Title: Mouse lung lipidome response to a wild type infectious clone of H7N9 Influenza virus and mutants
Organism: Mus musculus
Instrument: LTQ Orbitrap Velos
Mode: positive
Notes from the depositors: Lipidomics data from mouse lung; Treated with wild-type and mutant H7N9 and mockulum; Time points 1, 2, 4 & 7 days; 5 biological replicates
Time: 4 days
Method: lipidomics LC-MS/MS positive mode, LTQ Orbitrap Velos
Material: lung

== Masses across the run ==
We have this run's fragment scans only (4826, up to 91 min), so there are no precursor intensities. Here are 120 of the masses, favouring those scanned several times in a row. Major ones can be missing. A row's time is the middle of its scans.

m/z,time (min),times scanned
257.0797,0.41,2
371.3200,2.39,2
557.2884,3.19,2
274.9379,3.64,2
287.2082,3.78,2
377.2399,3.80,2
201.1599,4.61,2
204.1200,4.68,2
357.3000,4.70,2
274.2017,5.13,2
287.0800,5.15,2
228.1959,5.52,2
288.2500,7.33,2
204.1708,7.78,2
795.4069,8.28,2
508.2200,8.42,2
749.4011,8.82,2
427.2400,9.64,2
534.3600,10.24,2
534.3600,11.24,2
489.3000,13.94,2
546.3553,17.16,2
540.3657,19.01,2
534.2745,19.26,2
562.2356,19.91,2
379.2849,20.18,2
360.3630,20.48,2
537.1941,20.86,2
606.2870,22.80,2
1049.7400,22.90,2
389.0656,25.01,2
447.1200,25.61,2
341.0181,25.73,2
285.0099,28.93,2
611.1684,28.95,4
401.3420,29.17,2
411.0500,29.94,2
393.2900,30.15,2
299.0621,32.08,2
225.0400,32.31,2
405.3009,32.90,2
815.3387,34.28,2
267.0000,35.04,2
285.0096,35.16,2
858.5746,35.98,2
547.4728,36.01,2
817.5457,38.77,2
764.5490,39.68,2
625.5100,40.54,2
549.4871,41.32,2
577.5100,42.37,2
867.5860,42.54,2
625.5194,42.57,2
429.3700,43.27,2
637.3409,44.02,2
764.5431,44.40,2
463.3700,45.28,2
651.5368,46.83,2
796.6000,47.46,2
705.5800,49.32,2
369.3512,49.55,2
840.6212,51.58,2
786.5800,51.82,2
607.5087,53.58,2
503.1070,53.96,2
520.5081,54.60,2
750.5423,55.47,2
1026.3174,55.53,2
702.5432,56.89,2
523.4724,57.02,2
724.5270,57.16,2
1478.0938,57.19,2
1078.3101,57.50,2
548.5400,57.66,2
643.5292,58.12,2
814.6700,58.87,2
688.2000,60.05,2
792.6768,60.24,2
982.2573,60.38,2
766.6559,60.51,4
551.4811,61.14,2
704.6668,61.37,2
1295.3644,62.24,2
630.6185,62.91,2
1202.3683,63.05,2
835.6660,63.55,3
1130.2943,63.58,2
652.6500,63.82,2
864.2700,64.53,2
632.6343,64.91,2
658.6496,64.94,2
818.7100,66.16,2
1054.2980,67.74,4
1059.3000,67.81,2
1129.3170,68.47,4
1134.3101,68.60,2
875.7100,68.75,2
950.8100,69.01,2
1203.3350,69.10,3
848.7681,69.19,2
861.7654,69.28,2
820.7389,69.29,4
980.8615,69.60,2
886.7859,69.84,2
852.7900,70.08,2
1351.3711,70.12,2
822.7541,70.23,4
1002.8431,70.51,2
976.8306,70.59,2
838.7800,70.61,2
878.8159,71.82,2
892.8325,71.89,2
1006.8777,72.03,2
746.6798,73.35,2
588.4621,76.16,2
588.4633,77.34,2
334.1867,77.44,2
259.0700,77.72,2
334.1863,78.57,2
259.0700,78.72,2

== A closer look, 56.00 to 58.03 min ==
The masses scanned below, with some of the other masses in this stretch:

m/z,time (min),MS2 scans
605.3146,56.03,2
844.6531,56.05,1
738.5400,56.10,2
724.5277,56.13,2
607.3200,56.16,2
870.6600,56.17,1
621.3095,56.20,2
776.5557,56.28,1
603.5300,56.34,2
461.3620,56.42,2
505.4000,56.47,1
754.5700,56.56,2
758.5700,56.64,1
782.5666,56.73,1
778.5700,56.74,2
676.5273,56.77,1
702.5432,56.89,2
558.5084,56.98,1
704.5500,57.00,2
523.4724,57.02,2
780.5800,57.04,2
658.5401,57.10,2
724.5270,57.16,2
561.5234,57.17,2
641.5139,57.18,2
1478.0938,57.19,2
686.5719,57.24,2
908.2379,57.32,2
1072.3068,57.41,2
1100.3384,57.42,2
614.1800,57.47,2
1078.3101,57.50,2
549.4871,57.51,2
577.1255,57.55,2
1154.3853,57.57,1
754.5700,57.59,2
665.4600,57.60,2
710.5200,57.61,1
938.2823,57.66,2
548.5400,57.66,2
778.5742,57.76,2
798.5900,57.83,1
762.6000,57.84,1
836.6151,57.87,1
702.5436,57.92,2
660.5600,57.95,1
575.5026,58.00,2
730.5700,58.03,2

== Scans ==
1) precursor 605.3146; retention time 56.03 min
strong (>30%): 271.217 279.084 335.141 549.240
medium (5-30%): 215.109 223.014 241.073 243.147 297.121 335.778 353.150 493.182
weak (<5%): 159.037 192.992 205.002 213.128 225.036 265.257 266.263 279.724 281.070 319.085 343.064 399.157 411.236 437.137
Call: Ion formula C33H51O6P2+; adduct and structure open. A better scan would help confirm this.

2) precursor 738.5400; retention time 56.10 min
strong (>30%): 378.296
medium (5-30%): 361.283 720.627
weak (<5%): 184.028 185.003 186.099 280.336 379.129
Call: Best ion formula, uncertain: C42H77NO7P+. A better scan would help confirm this.

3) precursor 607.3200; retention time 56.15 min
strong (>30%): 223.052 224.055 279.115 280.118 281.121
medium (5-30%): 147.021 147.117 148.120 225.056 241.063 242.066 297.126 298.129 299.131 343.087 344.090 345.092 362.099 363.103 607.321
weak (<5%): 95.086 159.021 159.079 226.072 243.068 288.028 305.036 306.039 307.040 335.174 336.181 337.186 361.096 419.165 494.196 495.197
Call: Best ion formula, uncertain: C33H51O6P2+. What was isolated is the M+2 isotope of that ion.

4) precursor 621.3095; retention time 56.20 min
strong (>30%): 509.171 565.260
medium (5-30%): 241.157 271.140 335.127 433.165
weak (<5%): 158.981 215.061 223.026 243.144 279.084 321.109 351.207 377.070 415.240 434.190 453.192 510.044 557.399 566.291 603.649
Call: Ion formula C33H51O7P2+; adduct and structure open. A better scan would help confirm this.

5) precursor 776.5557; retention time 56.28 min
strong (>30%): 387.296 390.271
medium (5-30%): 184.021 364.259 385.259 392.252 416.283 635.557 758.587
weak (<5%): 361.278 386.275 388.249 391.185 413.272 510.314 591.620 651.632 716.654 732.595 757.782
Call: Best ion formula, uncertain: C45H79NO7P+. A better scan would help confirm this.

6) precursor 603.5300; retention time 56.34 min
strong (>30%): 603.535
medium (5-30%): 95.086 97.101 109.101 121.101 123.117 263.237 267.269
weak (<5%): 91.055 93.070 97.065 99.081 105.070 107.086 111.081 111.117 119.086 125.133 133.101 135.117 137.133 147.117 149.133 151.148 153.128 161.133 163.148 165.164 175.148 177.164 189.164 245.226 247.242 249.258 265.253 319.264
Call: Low-mass fragments fit 165.164 C12H21+, 163.148 C12H19+, 161.133 C12H17+, 153.128 C10H17O+, 151.148 C11H19+, 149.133 C11H17+, 147.117 C11H15+, 137.133 C10H17+, 135.117 C10H15+, 133.101 C10H13+, 125.133 C9H17+, 123.117 C9H15+, 121.101 C9H13+, 119.086 C9H11+, 111.117 C8H15+, 109.101 C8H13+, 107.086 C8H11+, 97.101 C7H13+, 95.086 C7H11+, 93.070 C7H9+. Formula: undetermined. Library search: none.

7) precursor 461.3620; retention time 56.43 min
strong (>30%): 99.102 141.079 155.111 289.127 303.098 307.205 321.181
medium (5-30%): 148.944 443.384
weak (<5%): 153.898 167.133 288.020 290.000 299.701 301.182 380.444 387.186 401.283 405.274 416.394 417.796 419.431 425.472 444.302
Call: Best ion formula, uncertain: C29H49O4+. A better scan would help confirm this. Some main peaks are unassigned, so the spectrum may be mixed.

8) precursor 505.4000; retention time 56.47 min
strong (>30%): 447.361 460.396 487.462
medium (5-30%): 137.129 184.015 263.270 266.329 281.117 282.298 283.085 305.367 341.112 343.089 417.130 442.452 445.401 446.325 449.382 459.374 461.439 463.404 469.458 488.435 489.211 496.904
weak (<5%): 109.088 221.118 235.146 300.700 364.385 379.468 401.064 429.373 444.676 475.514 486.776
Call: Ion formula C30H53N2O4+; adduct and structure open. A better scan would help confirm this.

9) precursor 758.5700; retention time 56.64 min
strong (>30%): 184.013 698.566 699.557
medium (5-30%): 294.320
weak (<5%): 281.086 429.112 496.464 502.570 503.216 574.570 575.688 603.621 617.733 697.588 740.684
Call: Likely the lipid PC 34:2 (C42H80NO8P, [M+H]+). A better scan would help confirm this. Confidence 0.70.

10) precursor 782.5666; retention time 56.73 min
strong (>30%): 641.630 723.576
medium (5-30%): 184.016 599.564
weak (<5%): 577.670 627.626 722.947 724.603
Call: Best ion formula, uncertain: C42H82NNaO8P+.

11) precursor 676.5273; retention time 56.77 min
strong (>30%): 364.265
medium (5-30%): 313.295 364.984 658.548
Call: Ion C37H75NO7P+, likely [M+H]+ of C37H74NO7P; structure open. Confidence 0.82. Likely class: Glycerophospholipids.
Assigned peaks: 364.265: C25H34NO+

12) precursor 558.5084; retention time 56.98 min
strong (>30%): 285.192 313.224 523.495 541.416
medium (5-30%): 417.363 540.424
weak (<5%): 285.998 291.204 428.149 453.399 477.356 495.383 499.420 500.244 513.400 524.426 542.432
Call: Best ion formula, uncertain: C33H68NO5+. A better scan would help confirm this. Some main peaks are unassigned, so the spectrum may be mixed.

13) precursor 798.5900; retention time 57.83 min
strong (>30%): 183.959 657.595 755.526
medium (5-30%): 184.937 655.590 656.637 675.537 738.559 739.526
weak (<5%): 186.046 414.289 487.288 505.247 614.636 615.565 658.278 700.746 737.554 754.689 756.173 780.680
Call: Best ion formula, uncertain: C45H83NO8P+. What was isolated is the M+2 isotope of that ion.

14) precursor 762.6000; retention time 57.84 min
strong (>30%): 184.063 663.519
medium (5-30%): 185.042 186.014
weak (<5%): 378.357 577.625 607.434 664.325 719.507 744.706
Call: Best ion formula, uncertain: C42H85NO8P+.

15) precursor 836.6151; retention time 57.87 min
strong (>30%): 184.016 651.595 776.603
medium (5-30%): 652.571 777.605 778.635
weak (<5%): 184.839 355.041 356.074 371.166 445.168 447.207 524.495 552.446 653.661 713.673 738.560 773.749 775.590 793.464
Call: A weak lead: PC 38:2, C46H88NO8P, [M+Na]+. Another ion of the same compound would help confirm this. Confidence 0.63.

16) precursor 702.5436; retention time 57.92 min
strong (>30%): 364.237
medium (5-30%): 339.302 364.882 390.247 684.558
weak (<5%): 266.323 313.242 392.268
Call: Ion formula C39H77NO7P+; adduct and structure open. Confidence 0.97. Likely class: Glycerophospholipids. A better scan would help confirm this.

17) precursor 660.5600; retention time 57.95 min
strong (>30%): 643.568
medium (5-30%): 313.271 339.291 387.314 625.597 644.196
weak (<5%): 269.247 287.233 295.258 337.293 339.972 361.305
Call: Best ion formula, uncertain: C41H74NO5+. A better scan would help confirm this. Some main peaks are unassigned, so the spectrum may be mixed.

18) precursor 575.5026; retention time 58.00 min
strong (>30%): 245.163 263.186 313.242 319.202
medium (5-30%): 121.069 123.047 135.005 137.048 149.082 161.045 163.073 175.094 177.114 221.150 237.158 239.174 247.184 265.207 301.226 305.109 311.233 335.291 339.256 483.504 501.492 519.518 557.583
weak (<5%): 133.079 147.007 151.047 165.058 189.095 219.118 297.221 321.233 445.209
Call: Ion formula C37H67O4+; adduct and structure open. A better scan would help confirm this. Some main peaks are unassigned, so the spectrum may be mixed.

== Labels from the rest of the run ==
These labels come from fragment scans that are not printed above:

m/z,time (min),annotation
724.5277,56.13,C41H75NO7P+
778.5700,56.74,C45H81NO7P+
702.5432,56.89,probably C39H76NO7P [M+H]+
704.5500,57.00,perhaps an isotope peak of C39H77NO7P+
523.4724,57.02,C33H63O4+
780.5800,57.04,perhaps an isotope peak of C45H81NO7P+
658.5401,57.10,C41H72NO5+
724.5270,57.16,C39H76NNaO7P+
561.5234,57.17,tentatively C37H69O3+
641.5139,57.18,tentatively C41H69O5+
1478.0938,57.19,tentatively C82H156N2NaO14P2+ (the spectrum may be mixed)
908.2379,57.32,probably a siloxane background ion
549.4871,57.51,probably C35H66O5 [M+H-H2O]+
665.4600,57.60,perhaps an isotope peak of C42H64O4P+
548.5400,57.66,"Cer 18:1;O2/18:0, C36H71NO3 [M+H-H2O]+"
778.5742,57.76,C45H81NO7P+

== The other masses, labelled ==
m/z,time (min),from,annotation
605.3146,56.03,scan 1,probably C33H51O6P2+
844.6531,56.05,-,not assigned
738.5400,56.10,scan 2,tentatively C42H77NO7P+
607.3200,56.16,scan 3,perhaps an isotope peak of C33H51O6P2+
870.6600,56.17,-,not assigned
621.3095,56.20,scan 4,probably C33H51O7P2+
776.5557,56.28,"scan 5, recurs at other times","tentatively C45H79NO7P+ (perhaps background, or a peak's tail)"
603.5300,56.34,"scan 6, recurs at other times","not assigned (perhaps background, or a peak's tail)"
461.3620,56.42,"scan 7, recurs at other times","tentatively C29H49O4+ (the spectrum may be mixed) (perhaps background, or a peak's tail)"
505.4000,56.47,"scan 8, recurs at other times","probably C30H53N2O4+ (perhaps background, or a peak's tail)"
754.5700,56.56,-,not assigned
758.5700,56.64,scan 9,"likely PC 34:2, C42H80NO8P [M+H]+"
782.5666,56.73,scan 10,tentatively C42H82NNaO8P+
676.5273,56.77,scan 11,probably C37H74NO7P [M+H]+
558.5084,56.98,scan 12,tentatively C33H68NO5+ (the spectrum may be mixed)
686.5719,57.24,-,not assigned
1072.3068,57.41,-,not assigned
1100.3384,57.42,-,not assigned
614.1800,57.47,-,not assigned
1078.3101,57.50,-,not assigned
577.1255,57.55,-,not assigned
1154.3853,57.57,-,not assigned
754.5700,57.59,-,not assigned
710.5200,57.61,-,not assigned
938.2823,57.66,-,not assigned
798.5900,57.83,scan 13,perhaps an isotope peak of C45H83NO8P+
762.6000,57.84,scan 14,tentatively C42H85NO8P+
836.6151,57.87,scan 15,"tentatively PC 38:2, C46H88NO8P [M+Na]+"
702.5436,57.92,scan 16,probably C39H77NO7P+
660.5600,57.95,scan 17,tentatively C41H74NO5+ (the spectrum may be mixed)
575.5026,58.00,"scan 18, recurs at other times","probably C37H67O4+ (the spectrum may be mixed) (perhaps background, or a peak's tail)"
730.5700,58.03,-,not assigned